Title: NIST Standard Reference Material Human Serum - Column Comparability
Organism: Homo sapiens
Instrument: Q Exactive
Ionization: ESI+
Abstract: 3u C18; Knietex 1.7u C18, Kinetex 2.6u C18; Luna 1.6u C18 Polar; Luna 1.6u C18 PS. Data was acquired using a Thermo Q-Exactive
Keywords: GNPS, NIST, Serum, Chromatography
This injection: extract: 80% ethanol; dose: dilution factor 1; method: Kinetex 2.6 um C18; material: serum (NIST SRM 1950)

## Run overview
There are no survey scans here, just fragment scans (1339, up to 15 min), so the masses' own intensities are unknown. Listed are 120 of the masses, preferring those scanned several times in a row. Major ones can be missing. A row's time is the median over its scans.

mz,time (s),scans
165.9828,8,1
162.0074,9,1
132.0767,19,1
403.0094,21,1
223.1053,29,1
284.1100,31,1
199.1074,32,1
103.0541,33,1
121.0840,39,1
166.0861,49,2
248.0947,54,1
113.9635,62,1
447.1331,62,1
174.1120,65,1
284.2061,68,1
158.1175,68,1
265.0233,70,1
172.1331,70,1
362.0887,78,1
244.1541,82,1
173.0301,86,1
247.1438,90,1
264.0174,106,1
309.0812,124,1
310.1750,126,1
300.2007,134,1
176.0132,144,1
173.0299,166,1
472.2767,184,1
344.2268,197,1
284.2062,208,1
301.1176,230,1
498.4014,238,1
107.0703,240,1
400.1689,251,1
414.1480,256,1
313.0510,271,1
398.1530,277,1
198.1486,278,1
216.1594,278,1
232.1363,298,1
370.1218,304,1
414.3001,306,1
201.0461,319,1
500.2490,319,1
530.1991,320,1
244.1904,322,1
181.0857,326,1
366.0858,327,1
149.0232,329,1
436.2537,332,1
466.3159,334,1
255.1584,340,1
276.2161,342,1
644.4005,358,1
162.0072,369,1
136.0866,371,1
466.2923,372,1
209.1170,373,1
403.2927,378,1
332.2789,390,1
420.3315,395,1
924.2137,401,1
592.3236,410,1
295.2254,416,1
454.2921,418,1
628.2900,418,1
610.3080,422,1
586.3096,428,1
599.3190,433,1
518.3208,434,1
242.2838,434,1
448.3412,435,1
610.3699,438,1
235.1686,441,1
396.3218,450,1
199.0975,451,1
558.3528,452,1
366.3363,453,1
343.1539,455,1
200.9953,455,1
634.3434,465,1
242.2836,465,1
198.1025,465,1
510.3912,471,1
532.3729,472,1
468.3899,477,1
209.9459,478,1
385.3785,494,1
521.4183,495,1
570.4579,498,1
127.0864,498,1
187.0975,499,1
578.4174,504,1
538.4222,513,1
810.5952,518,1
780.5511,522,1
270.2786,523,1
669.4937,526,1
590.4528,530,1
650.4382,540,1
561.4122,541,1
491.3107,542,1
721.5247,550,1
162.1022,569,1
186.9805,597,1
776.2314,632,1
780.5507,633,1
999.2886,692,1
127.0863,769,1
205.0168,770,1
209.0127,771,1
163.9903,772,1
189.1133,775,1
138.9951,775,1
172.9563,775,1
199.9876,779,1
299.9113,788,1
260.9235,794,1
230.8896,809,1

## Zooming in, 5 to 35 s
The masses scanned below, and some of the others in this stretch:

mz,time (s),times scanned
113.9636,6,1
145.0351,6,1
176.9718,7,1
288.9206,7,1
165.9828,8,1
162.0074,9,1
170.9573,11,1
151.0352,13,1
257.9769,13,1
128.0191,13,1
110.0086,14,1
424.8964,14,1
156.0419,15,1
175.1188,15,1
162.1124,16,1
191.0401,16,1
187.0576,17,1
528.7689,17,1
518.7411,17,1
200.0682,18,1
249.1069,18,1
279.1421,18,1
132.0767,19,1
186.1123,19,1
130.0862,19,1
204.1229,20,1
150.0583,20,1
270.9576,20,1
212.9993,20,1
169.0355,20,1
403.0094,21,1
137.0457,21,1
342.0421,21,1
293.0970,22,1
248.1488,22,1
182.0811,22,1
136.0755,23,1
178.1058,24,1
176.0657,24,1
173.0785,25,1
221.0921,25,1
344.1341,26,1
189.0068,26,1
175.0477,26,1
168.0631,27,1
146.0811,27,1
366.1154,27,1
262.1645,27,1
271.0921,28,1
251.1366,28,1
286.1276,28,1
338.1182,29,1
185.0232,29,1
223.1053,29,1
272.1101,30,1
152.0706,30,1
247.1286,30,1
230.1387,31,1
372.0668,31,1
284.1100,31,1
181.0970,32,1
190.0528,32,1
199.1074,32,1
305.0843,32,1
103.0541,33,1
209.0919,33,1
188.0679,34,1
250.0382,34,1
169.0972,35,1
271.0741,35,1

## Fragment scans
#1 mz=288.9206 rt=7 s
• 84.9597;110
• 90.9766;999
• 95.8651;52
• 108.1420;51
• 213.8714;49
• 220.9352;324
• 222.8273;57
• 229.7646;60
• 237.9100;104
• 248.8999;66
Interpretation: Likely inorganic or metal-containing ion.

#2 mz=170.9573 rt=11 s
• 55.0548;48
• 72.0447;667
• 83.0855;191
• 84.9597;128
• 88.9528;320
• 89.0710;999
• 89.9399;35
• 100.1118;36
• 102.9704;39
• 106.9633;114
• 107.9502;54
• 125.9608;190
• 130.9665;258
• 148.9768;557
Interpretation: Formula: undetermined. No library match.

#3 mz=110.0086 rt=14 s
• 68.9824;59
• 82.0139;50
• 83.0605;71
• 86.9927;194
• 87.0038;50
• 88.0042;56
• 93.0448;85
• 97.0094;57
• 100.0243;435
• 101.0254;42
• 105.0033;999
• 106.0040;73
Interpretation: Probably not a sample metabolite as such: magnesium adduct ion, MgC3H4NO2+.

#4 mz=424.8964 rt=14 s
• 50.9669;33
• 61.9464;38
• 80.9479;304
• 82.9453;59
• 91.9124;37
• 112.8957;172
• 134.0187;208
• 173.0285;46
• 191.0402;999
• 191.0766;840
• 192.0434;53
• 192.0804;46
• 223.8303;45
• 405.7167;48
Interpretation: Likely inorganic or metal-containing ion. This scan alone may not settle the call.

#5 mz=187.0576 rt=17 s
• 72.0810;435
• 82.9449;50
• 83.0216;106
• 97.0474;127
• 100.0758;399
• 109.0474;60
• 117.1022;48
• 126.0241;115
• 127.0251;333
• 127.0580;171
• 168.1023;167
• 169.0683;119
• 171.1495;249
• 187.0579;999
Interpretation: Best ion formula, uncertain: C6H12NaO5+. The call may need more than this one scan.

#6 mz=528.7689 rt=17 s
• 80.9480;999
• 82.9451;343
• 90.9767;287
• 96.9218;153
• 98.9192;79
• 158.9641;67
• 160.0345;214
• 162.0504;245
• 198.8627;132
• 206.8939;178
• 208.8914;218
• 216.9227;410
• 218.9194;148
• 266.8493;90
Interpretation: Likely inorganic or metal-containing ion.

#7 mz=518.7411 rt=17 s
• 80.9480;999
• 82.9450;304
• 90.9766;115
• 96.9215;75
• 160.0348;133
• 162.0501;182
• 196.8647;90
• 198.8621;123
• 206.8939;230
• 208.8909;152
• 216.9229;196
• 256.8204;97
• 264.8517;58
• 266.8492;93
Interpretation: Likely inorganic or metal-containing ion.

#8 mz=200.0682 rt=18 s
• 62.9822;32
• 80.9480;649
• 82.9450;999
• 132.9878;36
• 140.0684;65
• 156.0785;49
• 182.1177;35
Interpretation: Best ion formula, uncertain: C7H15KNO3+. This ion alone may not settle the call. Some main peaks are unassigned, so the spectrum may be mixed.

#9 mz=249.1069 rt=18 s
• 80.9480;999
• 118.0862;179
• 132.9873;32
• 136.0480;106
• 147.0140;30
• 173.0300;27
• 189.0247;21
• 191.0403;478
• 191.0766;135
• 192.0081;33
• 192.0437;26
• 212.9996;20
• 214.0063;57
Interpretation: Best ion formula, uncertain: C8H14N6NaO2+. Some main peaks are unassigned, so the spectrum may be mixed.

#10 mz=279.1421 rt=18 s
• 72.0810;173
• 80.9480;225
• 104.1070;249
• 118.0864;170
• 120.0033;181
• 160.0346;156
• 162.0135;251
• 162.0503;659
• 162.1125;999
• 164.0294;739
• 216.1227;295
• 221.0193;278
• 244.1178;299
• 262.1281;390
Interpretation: Small ions: 162.1125 C7H16NO3+, 118.0864 C5H12NO2+, 104.1070 C5H14NO+, 72.0810 C4H10N+. Possible markers: 104.1070 (choline). Formula: undetermined. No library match.

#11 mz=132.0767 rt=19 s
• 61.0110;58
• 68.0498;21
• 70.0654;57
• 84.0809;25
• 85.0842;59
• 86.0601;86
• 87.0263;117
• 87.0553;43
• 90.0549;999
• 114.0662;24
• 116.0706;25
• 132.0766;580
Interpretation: Likely Creatine, CN(CC(=O)O)C(=N)N (C4H9N3O2, [M+H]+).
Peak formulas, by exact mass:
87.0553 = C3H7N2O+ loss of CH3NO
90.0549 = C3H8NO2+ loss of CH2N2
132.0766 = C4H10N3O2+ (precursor)
Structure candidates for C4H9N3O2 [M+H]+, most likely first:
Creatine, CN(CC(=O)O)C(=N)N 87%
other 13%

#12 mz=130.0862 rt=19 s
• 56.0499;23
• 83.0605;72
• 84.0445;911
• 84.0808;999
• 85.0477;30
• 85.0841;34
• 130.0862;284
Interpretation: Tentatively Pipecolic acid, O=C(O)C1CCCCN1 (C6H11NO2, [M+H]+). Likely class: Carboxylic acids and derivatives.
Peak formulas, by exact mass:
84.0445 = C4H6NO+ loss of C2H6O
84.0808 = C5H10N+ loss of CH2O2
130.0862 = C6H12NO2+ (precursor)
Structure candidates for C6H11NO2 [M+H]+, most likely first:
Pipecolic acid, O=C(O)C1CCCCN1 70%
other 30%

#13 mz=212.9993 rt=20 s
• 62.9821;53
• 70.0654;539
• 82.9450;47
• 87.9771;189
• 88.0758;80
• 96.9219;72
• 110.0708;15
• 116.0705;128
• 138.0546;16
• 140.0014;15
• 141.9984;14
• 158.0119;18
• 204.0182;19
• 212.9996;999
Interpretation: Likely inorganic or metal-containing ion. This scan alone may not settle the call.

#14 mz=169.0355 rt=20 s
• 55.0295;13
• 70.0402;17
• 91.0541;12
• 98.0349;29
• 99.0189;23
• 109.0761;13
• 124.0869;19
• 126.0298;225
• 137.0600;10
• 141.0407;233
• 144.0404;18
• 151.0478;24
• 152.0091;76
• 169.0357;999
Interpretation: C5H4N4O3, seen as [M+H]+. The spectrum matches Uric acid, O=c1[nH]c(=O)c2[nH]c(=O)[nH]c2[nH]1 (MSI level 2). Class: Imidazopyrimidines.
Peak formulas, by exact mass:
98.0349 = C3H4N3O+ loss of C2HNO2
99.0189 = C3H3N2O2+ loss of C2H2N2O
126.0298 = C4H4N3O2+ loss of HNCO
141.0407 = C4H5N4O2+ loss of CO
169.0357 = C5H5N4O3+ (precursor)

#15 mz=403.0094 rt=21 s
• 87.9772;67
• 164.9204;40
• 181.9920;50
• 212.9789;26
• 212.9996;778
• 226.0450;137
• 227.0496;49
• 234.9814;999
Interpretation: Likely inorganic or metal-containing ion.

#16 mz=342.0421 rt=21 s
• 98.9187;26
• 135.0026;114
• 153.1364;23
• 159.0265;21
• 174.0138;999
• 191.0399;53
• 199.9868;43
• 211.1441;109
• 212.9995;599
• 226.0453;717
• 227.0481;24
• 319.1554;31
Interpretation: Mass differences fit C5H7NO3 to 212.9995. Formula: undetermined. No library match.

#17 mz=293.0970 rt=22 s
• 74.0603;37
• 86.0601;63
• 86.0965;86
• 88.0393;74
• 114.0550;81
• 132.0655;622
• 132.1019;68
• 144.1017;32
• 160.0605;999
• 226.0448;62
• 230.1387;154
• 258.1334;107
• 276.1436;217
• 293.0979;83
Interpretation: Likely EDTA, O=C(O)CN(CCN(CC(=O)O)CC(=O)O)CC(=O)O (C10H16N2O8, [M+H]+). Likely class: Carboxylic acids and derivatives.
Peak formulas, by exact mass:
86.0601 = C4H8NO+
86.0965 = C5H12N+
88.0393 = C3H6NO2+
114.0550 = C5H8NO2+
132.0655 = C5H10NO3+
132.1019 = C6H14NO2+
160.0605 = C6H10NO4+ (*CCN(CC(=O)O)CC(=O)O)
293.0979 = C10H17N2O8+ (precursor)
Structure candidates for C10H16N2O8 [M+H]+, most likely first:
EDTA, O=C(O)CN(CCN(CC(=O)O)CC(=O)O)CC(=O)O 85%
other 15%

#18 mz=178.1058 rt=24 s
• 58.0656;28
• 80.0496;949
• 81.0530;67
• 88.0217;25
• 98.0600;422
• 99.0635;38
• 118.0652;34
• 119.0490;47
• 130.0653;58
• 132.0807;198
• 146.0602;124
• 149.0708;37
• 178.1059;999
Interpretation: Formula: undetermined. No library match.

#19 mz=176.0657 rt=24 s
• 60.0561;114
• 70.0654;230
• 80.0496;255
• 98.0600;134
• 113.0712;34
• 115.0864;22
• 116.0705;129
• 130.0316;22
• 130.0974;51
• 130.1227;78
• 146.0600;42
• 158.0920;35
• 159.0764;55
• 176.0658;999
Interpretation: Small ions: 113.0712 C5H9N2O+, 98.0600 C5H8NO+. Tentative formulas, best first: C5H10N3O4+ 0.12. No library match.

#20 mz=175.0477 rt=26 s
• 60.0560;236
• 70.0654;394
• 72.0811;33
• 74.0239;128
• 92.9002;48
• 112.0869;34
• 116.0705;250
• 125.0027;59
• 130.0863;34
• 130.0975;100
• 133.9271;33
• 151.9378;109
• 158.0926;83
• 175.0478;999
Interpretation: Ion formula C7H8N2NaO2+; adduct and structure open. This ion alone may not settle the call.

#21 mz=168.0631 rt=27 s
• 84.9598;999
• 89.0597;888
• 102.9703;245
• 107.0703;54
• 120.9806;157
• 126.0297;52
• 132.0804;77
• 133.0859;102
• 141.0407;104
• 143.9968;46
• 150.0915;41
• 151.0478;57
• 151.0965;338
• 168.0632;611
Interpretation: Ion formula C6H11NNaO3+; adduct and structure open. This ion alone may not settle the call. Some main peaks are unassigned, so the spectrum may be mixed.

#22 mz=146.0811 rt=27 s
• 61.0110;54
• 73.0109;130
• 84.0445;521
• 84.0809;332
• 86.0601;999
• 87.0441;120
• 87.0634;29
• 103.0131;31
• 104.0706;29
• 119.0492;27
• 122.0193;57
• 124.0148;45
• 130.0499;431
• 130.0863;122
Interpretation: Likely 4-acetamidobutanoate, CC(=O)NCCCC(=O)O (C6H11NO3, [M+H]+). Likely class: Carboxylic acids and derivatives.
Peak formulas, by exact mass:
84.0445 = C4H6NO+ loss of C2H6O2
84.0809 = C5H10N+ loss of CH2O3
86.0601 = C4H8NO+ (*CCNC(C)=O)
87.0441 = C4H7O2+ (*CCCC(=O)O)
130.0499 = C5H8NO3+ loss of CH4
Structure candidates for C6H11NO3 [M+H]+, most likely first:
4-acetamidobutanoate, CC(=O)NCCCC(=O)O 82%
other 18%

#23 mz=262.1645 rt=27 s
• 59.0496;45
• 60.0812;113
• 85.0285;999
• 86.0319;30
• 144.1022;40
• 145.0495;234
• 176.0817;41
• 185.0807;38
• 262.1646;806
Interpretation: Level 3: CAR 5:0;O | C12H23NO5 | [M+H]+. The places of the oxygens and of any double bond are not determined.
Peak formulas, by exact mass:
59.0496 = C3H7O+
60.0812 = C3H10N+
85.0285 = C4H5O2+
145.0495 = C6H9O4+
262.1646 = C12H24NO5+ (precursor)

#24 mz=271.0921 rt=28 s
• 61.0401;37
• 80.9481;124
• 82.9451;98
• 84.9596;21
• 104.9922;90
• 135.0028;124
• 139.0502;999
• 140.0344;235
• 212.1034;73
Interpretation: C11H15N2O6+; most likely C11H14N2O6 as [M+H]+. No structure assigned.
Peak formulas, by exact mass:
135.0028 = C2H3N2O5+
139.0502 = C6H7N2O2+
140.0344 = C6H6NO3+
Structure candidates for C11H14N2O6 [M+H]+, most likely first:
1 Beta-ribofuranosylpyridin-4-one 3-carboxamide, NC(=O)c1cn(C2OC(CO)C(O)C2O)ccc1=O 9%
NC(=O)c1cccn(C2OC(CO)C(O)C2O)c1=O 7%
other 84%

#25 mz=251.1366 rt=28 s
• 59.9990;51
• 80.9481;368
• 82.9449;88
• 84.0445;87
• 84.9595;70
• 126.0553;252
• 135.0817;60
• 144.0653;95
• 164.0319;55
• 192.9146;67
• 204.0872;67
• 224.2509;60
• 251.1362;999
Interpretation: Best ion formula, uncertain: C11H20N2NaO3+. This ion alone may not settle the call.

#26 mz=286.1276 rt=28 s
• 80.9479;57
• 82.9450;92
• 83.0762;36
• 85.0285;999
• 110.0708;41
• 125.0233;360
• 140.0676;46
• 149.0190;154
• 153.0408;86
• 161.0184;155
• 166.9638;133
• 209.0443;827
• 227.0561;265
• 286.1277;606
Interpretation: Small ions: 125.0233 C6H5O3+, 85.0285 C4H5O2+. Tentative formulas, best first: C13H20NO6+ 0.32. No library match.

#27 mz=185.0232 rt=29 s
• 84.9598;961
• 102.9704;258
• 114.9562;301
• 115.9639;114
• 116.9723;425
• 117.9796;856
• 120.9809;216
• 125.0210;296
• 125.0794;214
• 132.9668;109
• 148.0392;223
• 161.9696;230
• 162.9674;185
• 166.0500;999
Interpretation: Likely inorganic or metal-containing ion.

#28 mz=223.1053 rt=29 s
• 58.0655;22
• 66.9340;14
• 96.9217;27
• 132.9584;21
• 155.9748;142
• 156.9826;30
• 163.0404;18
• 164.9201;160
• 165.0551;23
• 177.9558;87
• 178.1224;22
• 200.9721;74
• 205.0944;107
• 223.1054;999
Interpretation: Mass differences fit H2O to 205.0944. Small ions: 58.0655 C3H8N+. Formula: undetermined. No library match.

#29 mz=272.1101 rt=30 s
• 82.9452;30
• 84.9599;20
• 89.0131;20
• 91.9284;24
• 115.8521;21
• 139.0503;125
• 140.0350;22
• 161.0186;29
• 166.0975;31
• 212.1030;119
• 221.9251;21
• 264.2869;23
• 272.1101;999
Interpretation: Small ions: 166.0975 C8H12N3O+, 139.0503 C6H7N2O2+. Formula: undetermined. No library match.

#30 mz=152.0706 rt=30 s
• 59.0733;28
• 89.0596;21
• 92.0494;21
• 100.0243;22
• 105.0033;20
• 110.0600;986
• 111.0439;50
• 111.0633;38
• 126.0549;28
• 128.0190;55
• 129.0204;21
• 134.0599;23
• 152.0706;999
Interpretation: Ion formula C8H10NO2+; adduct and structure open.
Peak formulas, by exact mass:
110.0600 = C6H8NO+ loss of C2H2O
111.0439 = C6H7O2+ loss of C2H3N
152.0706 = C8H10NO2+ (precursor)

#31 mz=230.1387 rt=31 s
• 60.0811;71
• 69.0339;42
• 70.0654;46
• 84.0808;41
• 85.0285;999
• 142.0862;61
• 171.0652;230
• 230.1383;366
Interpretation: acylcarnitine; CAR 4:1; C11H19NO4; [M+H]+.
Peak formulas, by exact mass:
60.0811 = C3H10N+
69.0339 = C4H5O+
70.0654 = C4H8N+
84.0808 = C5H10N+
85.0285 = C4H5O2+
142.0862 = C7H12NO2+ loss of C4H8O2
171.0652 = C8H11O4+ loss of C3H9N
230.1383 = C11H20NO4+ (precursor)

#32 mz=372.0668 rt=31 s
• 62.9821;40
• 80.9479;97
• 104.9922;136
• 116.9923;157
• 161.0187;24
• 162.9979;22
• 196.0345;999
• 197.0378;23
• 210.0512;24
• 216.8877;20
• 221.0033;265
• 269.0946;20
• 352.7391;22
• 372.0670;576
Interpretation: Mass differences fit C6H8O6 to 196.0345. Tentative formulas, best first: C15H19NO6PS+ 0.10. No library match.

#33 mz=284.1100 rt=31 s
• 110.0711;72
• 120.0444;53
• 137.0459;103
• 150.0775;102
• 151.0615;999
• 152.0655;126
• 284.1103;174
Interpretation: Best ion formula, uncertain: C11H19NNaO6+. This ion alone may not settle the call.

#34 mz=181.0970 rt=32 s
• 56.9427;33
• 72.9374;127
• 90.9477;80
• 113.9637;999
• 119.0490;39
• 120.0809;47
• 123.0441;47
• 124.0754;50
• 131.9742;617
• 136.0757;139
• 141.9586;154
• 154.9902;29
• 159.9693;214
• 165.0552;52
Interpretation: Best ion formula, uncertain: C9H13N2O2+. This ion alone may not settle the call. Some main peaks are unassigned, so the spectrum may be mixed.

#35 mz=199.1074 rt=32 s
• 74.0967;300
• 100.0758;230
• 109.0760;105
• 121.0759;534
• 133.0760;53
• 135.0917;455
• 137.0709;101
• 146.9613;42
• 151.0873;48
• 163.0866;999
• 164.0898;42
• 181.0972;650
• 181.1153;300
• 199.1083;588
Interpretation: Tentatively 2-Methyl-3-(2',3',4'-trihydroxybutyl)pyrazine, Cc1nccnc1CC(O)C(O)CO (C9H14N2O3, [M+H]+).
Peak formulas, by exact mass:
74.0967 = C4H12N+
100.0758 = C5H10NO+ loss of C4H5NO2
109.0760 = C6H9N2+ loss of C3H6O3
121.0759 = C7H9N2+ loss of C2H6O3
133.0760 = C8H9N2+
135.0917 = C8H11N2+ loss of CH2O2 + H2O
137.0709 = C7H9N2O+ loss of C2H6O2
151.0873 = C8H11N2O+ loss of CH4O2
163.0866 = C9H11N2O+ loss of 2 H2O
181.0972 = C9H13N2O2+ loss of H2O
199.1083 = C9H15N2O3+ (precursor)
Structure candidates for C9H14N2O3 [M+H]+, most likely first:
2-Methyl-3-(2',3',4'-trihydroxybutyl)pyrazine, Cc1nccnc1CC(O)C(O)CO 54%
4-(6-methylpyrazin-2-yl)butane-1,2,3-triol, Cc1cncc(CC(O)C(O)CO)n1 9%
other 37%

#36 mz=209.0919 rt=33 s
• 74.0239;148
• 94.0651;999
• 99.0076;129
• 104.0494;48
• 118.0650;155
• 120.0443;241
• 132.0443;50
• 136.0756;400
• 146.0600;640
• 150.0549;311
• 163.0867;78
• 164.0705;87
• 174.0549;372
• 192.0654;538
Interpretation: Putatively Kynurenine (C10H12N2O3, [M+H]+): c1(C(=O)CC(N)C(=O)O)ccccc1N.
Peak formulas, by exact mass:
74.0239 = C2H4NO2+
94.0651 = C6H8N+ (*c1ccccc1N)
99.0076 = C4H3O3+
104.0494 = C7H6N+
118.0650 = C8H8N+ loss of C2H5NO3
120.0443 = C7H6NO+ (*C(=O)c1ccccc1N)
132.0443 = C8H6NO+ loss of C2H7NO2
136.0756 = C8H10NO+ (*CC(=O)c1ccccc1N)
146.0600 = C9H8NO+ loss of CH5NO2
150.0549 = C8H8NO2+ loss of C2H5NO
163.0867 = C9H11N2O+ loss of CH2O2
164.0705 = C9H10NO2+ loss of CH3NO
174.0549 = C10H8NO2+ loss of H2O + NH3
192.0654 = C10H10NO3+ loss of NH3

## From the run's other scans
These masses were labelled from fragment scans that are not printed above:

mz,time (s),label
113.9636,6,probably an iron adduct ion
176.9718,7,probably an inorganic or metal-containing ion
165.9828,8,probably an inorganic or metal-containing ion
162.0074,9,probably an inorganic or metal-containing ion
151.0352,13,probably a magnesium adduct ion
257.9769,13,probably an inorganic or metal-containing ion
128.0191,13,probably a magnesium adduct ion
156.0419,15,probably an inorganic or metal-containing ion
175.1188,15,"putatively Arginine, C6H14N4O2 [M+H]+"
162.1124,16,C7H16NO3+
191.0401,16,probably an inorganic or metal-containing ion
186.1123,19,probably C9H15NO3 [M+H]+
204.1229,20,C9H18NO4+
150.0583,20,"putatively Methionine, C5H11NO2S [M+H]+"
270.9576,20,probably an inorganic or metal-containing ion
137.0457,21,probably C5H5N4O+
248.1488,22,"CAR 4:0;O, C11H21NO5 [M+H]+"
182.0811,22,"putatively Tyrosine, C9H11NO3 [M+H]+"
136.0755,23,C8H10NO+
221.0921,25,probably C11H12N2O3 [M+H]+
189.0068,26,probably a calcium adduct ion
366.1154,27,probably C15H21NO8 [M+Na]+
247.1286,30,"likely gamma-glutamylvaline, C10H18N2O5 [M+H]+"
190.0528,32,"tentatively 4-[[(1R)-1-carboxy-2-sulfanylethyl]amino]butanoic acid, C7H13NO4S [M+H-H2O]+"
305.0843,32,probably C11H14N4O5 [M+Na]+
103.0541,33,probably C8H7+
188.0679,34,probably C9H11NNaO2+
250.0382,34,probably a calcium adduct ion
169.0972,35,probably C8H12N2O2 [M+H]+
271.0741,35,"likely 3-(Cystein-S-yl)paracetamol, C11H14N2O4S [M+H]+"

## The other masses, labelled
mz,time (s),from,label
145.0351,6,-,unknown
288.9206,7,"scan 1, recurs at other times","probably an inorganic or metal-containing ion (perhaps background, or a peak's tail)"
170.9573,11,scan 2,unknown
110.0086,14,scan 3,probably a magnesium adduct ion
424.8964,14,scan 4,probably an inorganic or metal-containing ion
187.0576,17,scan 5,tentatively C6H12NaO5+
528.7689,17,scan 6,probably an inorganic or metal-containing ion
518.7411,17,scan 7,probably an inorganic or metal-containing ion
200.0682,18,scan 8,tentatively C7H15KNO3+ (the spectrum may be mixed)
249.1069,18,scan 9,tentatively C8H14N6NaO2+ (the spectrum may be mixed)
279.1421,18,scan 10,unknown
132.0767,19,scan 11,"likely Creatine, C4H9N3O2 [M+H]+"
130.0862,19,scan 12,"tentatively Pipecolic acid, C6H11NO2 [M+H]+"
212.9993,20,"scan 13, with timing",probably [M+2Na-H]+ of the molecule that gives 169.0355 (putatively Uric acid)
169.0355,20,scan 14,"putatively Uric acid, C5H4N4O3 [M+H]+"
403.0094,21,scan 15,probably an inorganic or metal-containing ion
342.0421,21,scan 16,unknown
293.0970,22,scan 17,"likely EDTA, C10H16N2O8 [M+H]+, usually a lab contaminant"
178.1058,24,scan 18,unknown
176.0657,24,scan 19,unknown
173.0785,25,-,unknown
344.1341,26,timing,probably [M+H]+ of the molecule that gives 366.1154 (C15H21NO8)
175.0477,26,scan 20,probably C7H8N2NaO2+
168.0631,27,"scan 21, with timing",probably [M+Na]+ of the molecule that gives 146.0811 (likely 4-acetamidobutanoate)
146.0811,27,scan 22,"likely 4-acetamidobutanoate, C6H11NO3 [M+H]+"
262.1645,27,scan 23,"CAR 5:0;O, C12H23NO5 [M+H]+"
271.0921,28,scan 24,probably C11H14N2O6 [M+H]+
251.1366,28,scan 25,tentatively C11H20N2NaO3+
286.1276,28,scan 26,unknown
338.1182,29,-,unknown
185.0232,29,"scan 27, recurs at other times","probably an inorganic or metal-containing ion (perhaps background, or a peak's tail)"
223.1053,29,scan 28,unknown
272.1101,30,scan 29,unknown
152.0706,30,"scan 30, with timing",probably [M+H-NH3]+ of the molecule that gives 169.0972 (C8H12N2O2)
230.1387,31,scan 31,"CAR 4:1, C11H19NO4 [M+H]+"
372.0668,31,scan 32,unknown
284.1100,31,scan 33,tentatively C11H19NNaO6+
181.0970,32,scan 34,tentatively C9H13N2O2+ (the spectrum may be mixed)
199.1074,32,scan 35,"tentatively 2-Methyl-3-(2',3',4'-trihydroxybutyl)pyrazine, C9H14N2O3 [M+H]+"
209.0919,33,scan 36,"putatively Kynurenine, C10H12N2O3 [M+H]+"

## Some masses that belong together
- At 20 s, 2 masses probably come from one molecule, putatively Uric acid (C5H4N4O3): 169.0355 [M+H]+ and 212.9993 [M+2Na-H]+.
- At 27 s, 2 masses probably come from one molecule, likely 4-acetamidobutanoate (C6H11NO3): 146.0811 [M+H]+ and 168.0631 [M+Na]+.
- At 27 s, 2 masses probably come from one molecule, C15H21NO8: 366.1154 [M+Na]+ and 344.1341 [M+H]+.
- At 35 s, 2 masses probably come from one molecule, C8H12N2O2: 169.0972 [M+H]+ and 152.0706 [M+H-NH3]+.